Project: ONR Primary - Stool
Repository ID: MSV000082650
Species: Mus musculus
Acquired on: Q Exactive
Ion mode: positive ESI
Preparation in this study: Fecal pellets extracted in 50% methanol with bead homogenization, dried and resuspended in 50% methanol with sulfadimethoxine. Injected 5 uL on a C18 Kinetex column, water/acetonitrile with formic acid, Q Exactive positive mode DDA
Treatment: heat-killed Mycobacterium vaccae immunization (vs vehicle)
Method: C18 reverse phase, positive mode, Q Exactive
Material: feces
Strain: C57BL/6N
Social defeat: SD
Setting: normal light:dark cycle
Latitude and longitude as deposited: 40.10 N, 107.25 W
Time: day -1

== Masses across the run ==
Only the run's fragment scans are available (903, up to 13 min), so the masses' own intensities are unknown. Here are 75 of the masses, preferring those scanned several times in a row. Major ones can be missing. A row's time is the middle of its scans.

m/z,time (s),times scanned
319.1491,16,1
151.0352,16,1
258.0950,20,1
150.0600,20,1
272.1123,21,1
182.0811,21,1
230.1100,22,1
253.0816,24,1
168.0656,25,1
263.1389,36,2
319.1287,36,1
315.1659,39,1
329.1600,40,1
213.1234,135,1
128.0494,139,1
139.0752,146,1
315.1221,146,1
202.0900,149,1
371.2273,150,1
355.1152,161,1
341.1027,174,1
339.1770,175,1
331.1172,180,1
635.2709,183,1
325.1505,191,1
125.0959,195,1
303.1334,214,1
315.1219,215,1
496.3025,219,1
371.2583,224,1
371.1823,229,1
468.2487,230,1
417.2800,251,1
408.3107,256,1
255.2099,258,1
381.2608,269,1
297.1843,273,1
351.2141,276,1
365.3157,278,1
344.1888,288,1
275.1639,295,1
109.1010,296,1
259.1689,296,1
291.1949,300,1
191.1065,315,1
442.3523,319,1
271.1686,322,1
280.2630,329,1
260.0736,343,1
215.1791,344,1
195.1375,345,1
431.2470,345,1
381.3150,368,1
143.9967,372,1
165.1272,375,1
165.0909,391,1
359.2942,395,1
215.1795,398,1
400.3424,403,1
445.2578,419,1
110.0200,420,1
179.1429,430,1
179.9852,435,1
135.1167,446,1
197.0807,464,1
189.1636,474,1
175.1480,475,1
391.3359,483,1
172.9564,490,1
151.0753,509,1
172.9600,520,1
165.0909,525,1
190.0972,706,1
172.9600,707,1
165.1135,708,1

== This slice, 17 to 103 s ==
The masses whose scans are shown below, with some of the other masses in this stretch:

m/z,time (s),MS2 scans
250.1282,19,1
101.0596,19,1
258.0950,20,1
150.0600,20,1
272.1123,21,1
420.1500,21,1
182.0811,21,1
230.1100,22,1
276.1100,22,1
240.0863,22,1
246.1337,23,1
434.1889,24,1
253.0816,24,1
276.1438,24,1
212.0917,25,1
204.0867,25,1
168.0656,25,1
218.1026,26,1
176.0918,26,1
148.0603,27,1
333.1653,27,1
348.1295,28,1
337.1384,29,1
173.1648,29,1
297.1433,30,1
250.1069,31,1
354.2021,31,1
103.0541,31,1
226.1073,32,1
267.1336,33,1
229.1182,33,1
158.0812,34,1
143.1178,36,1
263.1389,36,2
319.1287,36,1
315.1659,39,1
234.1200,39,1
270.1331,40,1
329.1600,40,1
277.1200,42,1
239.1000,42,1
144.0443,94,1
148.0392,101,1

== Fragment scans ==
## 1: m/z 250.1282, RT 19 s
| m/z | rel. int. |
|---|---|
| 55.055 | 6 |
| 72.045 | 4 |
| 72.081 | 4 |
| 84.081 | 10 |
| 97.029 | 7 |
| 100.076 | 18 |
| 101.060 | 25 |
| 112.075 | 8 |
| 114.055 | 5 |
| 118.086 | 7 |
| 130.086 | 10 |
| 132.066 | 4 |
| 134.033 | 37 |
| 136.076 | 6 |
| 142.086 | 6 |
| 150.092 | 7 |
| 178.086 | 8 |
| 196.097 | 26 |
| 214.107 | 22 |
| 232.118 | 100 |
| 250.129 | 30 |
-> C10H20NO6+; most likely C10H19NO6 as [M+H]+. No structure assigned. (p = 0.91).
Peak assignments: 55.055 = C4H7+ | 72.045 = C3H6NO+ | 84.081 = C5H10N+ | 97.029 = C5H5O2+ | 100.076 = C5H10NO+ | 101.060 = C5H9O2+ | 112.075 = C6H10NO+ | 114.055 = C5H8NO2+ | 118.086 = C5H12NO2+ | 130.086 = C6H12NO2+ | 132.066 = C5H10NO3+ | 136.076 = C8H10NO+ | 142.086 = C7H12NO2+ | 150.092 = C9H12NO+ | 178.086 = C10H12NO2+ | 196.097 = C10H14NO3+ | 214.107 = C10H16NO4+ | 232.118 = C10H18NO5+ | 250.129 = C10H20NO6+ (precursor)
Candidates for C10H19NO6 [M+H]+, with the chance of each: 0.12 CC(C)C(NCC1(O)OCC(O)C1O)C(=O)O (in silico) | 0.08 CC(C)C(NCC(=O)C(O)C(O)CO)C(=O)O | 0.80 not listed

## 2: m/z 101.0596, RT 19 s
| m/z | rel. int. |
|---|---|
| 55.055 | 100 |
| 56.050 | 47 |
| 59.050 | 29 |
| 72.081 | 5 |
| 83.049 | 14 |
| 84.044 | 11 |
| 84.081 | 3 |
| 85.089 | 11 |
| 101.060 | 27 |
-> C5H9O2+; most likely C5H8O2 as [M+H]+. No structure assigned. (p = 0.98).
Peak assignments: 55.055 = C4H7+ | 59.050 = C3H7O+ | 83.049 = C5H7O+ | 101.060 = C5H9O2+ (precursor)
Candidates for C5H8O2 [M+H]+, with the chance of each: 0.25 5-valerolactone, O=C1CCCCO1 | 0.05 4-pentenoic acid, C=CCCC(=O)O | 0.05 Gamma-Valerolactone, CC1CCC(=O)O1 | 0.03 Glutaraldehyde, O=CCCCC=O | 0.62 not listed

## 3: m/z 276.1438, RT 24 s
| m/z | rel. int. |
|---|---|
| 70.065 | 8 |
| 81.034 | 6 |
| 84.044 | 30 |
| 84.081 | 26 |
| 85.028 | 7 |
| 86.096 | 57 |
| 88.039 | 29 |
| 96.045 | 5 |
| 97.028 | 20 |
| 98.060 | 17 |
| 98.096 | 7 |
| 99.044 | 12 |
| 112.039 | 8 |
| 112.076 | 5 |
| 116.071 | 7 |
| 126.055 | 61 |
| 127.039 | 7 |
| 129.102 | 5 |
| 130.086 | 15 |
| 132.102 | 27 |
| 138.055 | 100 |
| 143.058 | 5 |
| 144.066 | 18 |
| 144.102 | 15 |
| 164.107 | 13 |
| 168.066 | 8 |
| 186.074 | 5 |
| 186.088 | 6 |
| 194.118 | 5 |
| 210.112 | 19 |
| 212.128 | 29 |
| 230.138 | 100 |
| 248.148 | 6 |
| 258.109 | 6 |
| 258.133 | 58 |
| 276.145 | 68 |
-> Composition C12H22NO6+; not identified further. (p = 1.00). Class: Carboxylic acids and derivatives.
Peak assignments: 70.065 = C4H8N+ | 81.034 = C5H5O+ | 84.044 = C4H6NO+ | 84.081 = C5H10N+ | 85.028 = C4H5O2+ | 86.096 = C5H12N+ | 88.039 = C3H6NO2+ | 96.045 = C5H6NO+ | 97.028 = C5H5O2+ | 98.060 = C5H8NO+ | 98.096 = C6H12N+ | 99.044 = C5H7O2+ | 112.039 = C5H6NO2+ | 112.076 = C6H10NO+ | 116.071 = C5H10NO2+ | 126.055 = C6H8NO2+ | 127.039 = C6H7O3+ | 130.086 = C6H12NO2+ | 132.102 = C6H14NO2+ | 138.055 = C7H8NO2+ | 144.066 = C6H10NO3+ | 144.102 = C7H14NO2+ | 164.107 = C10H14NO+ | 194.118 = C11H16NO2+ | 210.112 = C11H16NO3+ | 212.128 = C11H18NO3+ | 230.138 = C11H20NO4+ | 248.148 = C11H22NO5+ | 258.133 = C12H20NO5+ | 276.145 = C12H22NO6+ (precursor)
Candidates for C12H23NO7 [M+H-H2O]+, with the chance of each: 0.25 CC(C)CC(NC(C=O)C(O)C(O)C(O)CO)C(=O)O | 0.06 CC(C)CC(NCC(=O)C(O)C(O)C(O)CO)C(=O)O | 0.69 not listed

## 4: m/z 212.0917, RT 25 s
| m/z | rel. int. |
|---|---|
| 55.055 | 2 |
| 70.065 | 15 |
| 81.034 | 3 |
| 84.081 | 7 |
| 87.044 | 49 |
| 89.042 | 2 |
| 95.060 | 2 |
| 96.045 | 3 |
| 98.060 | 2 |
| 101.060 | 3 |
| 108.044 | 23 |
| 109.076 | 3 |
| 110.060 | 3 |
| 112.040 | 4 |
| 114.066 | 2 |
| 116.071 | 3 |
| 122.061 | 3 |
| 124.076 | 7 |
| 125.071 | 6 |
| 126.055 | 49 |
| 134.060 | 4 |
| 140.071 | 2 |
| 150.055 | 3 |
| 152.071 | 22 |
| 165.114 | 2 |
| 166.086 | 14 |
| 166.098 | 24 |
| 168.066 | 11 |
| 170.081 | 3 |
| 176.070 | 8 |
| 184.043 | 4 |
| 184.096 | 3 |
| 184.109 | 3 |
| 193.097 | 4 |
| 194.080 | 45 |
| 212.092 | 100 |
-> C10H14NO4+; most likely C10H13NO4 as [M+H]+. No structure assigned. (p = 0.80).
Peak assignments: 55.055 = C4H7+ | 70.065 = C4H8N+ | 81.034 = C5H5O+ | 84.081 = C5H10N+ | 87.044 = C4H7O2+ | 96.045 = C5H6NO+ | 98.060 = C5H8NO+ | 101.060 = C5H9O2+ | 108.044 = C6H6NO+ | 110.060 = C6H8NO+ | 112.040 = C5H6NO2+ | 116.071 = C5H10NO2+ | 122.061 = C7H8NO+ | 124.076 = C7H10NO+ | 126.055 = C6H8NO2+ | 134.060 = C8H8NO+ | 140.071 = C7H10NO2+ | 150.055 = C8H8NO2+ | 152.071 = C8H10NO2+ | 166.086 = C9H12NO2+ | 168.066 = C8H10NO3+ | 170.081 = C8H12NO3+ | 176.070 = C10H10NO2+ | 194.080 = C10H12NO3+ | 212.092 = C10H14NO4+ (precursor)
Candidates for C10H13NO4 [M+H]+, with the chance of each: 0.14 4-[2-formyl-5-(hydroxymethyl)pyrrol-1-yl]butanoic acid, O=Cc1ccc(CO)n1CCCC(=O)O | 0.86 not listed

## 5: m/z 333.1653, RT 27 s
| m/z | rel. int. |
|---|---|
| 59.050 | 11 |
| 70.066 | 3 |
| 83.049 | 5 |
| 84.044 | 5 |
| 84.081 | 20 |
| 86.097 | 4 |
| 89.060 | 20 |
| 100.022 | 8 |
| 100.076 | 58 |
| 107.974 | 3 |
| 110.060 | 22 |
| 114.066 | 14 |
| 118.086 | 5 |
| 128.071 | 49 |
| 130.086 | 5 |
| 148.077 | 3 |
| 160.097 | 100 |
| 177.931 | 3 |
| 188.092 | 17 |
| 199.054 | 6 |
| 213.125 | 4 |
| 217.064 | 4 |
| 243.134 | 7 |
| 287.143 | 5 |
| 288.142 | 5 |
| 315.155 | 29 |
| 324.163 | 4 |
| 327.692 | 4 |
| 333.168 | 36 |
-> C14H25N2O7+; most likely C14H24N2O7 as [M+H]+. No structure assigned. (p = 0.92). Class: Carboxylic acids and derivatives.
Peak assignments: 59.050 = C3H7O+ | 83.049 = C5H7O+ | 84.044 = C4H6NO+ | 84.081 = C5H10N+ | 89.060 = C4H9O2+ | 100.076 = C5H10NO+ | 110.060 = C6H8NO+ | 118.086 = C5H12NO2+ | 128.071 = C6H10NO2+ | 130.086 = C6H12NO2+ | 160.097 = C7H14NO3+ | 188.092 = C8H14NO4+ | 243.134 = C11H19N2O4+ | 315.155 = C14H23N2O6+ | 333.168 = C14H25N2O7+ (precursor)

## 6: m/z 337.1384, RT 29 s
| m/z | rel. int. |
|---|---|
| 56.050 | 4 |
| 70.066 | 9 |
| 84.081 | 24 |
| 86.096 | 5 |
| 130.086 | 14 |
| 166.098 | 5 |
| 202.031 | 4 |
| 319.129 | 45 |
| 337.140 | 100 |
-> Ion C16H21N2O6+; neutral C16H20N2O6, RDBE 8; structure open.
Peak assignments: 56.050 = C3H6N+ | 70.066 = C4H8N+ | 84.081 = C5H10N+ | 86.096 = C5H12N+ | 130.086 = C6H12NO2+ | 319.129 = C16H19N2O5+ | 337.140 = C16H21N2O6+ (precursor)

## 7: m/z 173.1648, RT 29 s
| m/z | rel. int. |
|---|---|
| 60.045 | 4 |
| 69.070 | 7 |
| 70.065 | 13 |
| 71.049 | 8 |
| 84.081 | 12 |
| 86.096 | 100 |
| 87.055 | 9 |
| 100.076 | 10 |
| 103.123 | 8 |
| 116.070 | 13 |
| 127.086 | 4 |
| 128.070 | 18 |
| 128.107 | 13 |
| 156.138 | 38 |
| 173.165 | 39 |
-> C9H21N2O+; most likely C9H20N2O as [M+H]+. No structure assigned. (p = 0.99). Class: Carboximidic acids and derivatives.
Peak assignments: 69.070 = C5H9+ | 70.065 = C4H8N+ | 71.049 = C4H7O+ | 84.081 = C5H10N+ | 86.096 = C5H12N+ | 87.055 = C3H7N2O+ | 100.076 = C5H10NO+ | 103.123 = C5H15N2+ | 128.107 = C7H14NO+ | 156.138 = C9H18NO+ | 173.165 = C9H21N2O+ (precursor)

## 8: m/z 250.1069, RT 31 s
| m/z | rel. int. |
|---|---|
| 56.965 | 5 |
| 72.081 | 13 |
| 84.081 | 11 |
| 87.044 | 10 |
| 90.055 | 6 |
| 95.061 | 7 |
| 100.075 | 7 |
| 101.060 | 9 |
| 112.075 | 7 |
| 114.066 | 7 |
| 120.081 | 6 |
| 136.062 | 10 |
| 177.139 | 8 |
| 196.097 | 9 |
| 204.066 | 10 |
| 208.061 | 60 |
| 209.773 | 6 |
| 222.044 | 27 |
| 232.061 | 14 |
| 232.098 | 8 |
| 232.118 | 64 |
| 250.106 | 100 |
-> Ion formula probably C13H16NO4+. A better scan would help confirm this.

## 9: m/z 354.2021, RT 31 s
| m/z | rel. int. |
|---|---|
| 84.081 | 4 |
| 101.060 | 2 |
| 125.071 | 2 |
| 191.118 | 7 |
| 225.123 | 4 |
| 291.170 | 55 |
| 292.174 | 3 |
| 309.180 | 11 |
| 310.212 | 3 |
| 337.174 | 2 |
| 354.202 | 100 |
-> Ion formula probably C17H28N3O5+. (p = 0.64).
Peak assignments: 84.081 = C5H10N+ | 101.060 = C5H9O2+ | 191.118 = C11H15N2O+ | 225.123 = C11H17N2O3+ | 291.170 = C16H23N2O3+ | 309.180 = C16H25N2O4+ | 310.212 = C16H28N3O3+ | 354.202 = C17H28N3O5+ (precursor)

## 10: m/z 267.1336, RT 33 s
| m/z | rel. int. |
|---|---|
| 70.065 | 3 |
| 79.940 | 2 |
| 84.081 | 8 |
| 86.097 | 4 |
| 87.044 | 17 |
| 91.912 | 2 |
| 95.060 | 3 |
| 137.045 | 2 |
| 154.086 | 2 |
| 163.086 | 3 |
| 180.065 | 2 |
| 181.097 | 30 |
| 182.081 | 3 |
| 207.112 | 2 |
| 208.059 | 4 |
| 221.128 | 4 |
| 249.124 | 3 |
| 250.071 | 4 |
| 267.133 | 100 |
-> Ion formula probably C13H19N2O4+. (p = 0.73).
Peak assignments: 70.065 = C4H8N+ | 84.081 = C5H10N+ | 86.097 = C5H12N+ | 87.044 = C4H7O2+ | 95.060 = C5H7N2+ | 154.086 = C8H12NO2+ | 163.086 = C9H11N2O+ | 180.065 = C9H10NO3+ | 181.097 = C9H13N2O2+ | 182.081 = C9H12NO3+ | 207.112 = C11H15N2O2+ | 221.128 = C12H17N2O2+ | 249.124 = C13H17N2O3+ | 267.133 = C13H19N2O4+ (precursor)

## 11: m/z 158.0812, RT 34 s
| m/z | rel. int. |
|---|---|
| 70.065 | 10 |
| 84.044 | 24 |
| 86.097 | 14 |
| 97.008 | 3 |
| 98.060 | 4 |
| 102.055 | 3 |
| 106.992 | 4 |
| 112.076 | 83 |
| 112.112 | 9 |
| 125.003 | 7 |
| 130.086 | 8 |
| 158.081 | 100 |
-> Composition C7H12NO3+; not identified further. (p = 1.00). Class: Carboxylic acids and derivatives.
Peak assignments: 70.065 = C4H8N+ | 84.044 = C4H6NO+ | 86.097 = C5H12N+ | 98.060 = C5H8NO+ | 112.076 = C6H10NO+ | 130.086 = C6H12NO2+ | 158.081 = C7H12NO3+ (precursor)
Candidates, with the chance of each: 0.10 2-(ethylamino)pentanedioic acid, CCNC(CCC(=O)O)C(=O)O as [M+H-H2O]+ | 0.06 1-ethyl-5-oxopyrrolidine-2-carboxylic acid, CCN1C(=O)CCC1C(=O)O as [M+H]+ | 0.84 not listed

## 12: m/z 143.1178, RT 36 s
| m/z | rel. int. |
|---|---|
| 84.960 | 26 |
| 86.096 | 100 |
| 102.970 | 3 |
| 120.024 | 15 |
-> Composition C7H15N2O+; not identified further. (p = 0.95). Class: Carboxylic acids and derivatives.
Peak assignments: 86.096 = C5H12N+

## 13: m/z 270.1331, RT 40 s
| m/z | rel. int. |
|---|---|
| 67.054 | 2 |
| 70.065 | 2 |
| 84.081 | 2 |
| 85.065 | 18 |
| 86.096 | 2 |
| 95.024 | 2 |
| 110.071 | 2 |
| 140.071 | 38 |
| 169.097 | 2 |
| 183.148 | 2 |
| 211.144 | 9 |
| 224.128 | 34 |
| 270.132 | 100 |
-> Ion formula probably C13H20NO5+. (p = 0.82).
Peak assignments: 67.054 = C5H7+ | 70.065 = C4H8N+ | 84.081 = C5H10N+ | 85.065 = C5H9O+ | 86.096 = C5H12N+ | 140.071 = C7H10NO2+ | 224.128 = C12H18NO3+ | 270.132 = C13H20NO5+ (precursor)

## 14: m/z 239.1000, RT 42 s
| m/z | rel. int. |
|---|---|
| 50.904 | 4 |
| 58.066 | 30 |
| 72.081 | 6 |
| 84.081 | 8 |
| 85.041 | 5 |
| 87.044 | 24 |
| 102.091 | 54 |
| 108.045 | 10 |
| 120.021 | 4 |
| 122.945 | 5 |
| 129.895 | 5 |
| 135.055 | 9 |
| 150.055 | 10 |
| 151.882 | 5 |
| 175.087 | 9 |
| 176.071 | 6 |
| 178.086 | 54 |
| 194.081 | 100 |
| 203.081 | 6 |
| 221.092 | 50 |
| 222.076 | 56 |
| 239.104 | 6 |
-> C11H15N2O4+; most likely C11H14N2O4 as [M+H]+. No structure assigned. (p = 0.78).
Peak assignments: 58.066 = C3H8N+ | 72.081 = C4H10N+ | 84.081 = C5H10N+ | 87.044 = C4H7O2+ | 102.091 = C5H12NO+ | 108.045 = C6H6NO+ | 135.055 = C7H7N2O+ | 150.055 = C8H8NO2+ | 175.087 = C10H11N2O+ | 176.071 = C10H10NO2+ | 178.086 = C10H12NO2+ | 194.081 = C10H12NO3+ | 203.081 = C11H11N2O2+ | 221.092 = C11H13N2O3+ | 222.076 = C11H12NO4+ | 239.104 = C11H15N2O4+ (precursor)

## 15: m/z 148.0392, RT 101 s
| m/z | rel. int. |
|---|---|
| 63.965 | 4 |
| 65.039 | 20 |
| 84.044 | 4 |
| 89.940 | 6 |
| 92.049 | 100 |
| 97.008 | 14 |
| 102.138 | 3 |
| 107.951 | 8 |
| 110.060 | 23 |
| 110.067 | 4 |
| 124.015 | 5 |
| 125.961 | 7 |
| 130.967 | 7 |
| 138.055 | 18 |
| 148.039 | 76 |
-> Composition C8H6NO2+; not identified further. (p = 1.00).
Peak assignments: 65.039 = C5H5+ | 92.049 = C6H6N+ | 148.039 = C8H6NO2+ (precursor)

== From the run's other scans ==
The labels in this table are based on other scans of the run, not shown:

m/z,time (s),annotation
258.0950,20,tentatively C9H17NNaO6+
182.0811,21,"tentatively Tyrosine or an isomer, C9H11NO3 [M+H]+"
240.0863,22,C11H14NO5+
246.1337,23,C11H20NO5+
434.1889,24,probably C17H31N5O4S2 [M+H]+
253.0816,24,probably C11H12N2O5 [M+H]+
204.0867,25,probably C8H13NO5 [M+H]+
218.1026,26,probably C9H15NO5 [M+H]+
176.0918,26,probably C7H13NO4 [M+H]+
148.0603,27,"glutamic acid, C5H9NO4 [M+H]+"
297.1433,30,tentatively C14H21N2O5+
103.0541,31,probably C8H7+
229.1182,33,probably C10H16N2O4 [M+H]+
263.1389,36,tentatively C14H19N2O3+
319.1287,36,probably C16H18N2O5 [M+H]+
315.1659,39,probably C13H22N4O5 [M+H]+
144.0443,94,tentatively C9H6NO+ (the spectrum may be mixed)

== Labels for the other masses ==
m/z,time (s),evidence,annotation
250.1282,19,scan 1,probably C10H19NO6 [M+H]+
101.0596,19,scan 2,probably C5H8O2 [M+H]+
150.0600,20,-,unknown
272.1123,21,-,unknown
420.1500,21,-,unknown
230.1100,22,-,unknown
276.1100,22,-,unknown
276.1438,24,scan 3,C12H22NO6+
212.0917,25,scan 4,probably C10H13NO4 [M+H]+
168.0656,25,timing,probably [M+H-2H2O]+ of the molecule that gives 204.0867 (C8H13NO5)
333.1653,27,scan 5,probably C14H24N2O7 [M+H]+
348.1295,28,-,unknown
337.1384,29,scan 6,C16H21N2O6+
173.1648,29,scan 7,probably C9H20N2O [M+H]+
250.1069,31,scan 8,tentatively C13H16NO4+
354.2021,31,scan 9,tentatively C17H28N3O5+
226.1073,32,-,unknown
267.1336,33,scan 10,tentatively C13H19N2O4+
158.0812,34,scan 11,C7H12NO3+
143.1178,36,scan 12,C7H15N2O+
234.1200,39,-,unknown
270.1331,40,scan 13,tentatively C13H20NO5+
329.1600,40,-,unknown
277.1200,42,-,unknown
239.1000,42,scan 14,probably C11H14N2O4 [M+H]+
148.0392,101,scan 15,C8H6NO2+

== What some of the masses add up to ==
- At 25 s, 2 masses probably come from one molecule, C8H13NO5: 204.0867 [M+H]+ and 168.0656 [M+H-2H2O]+.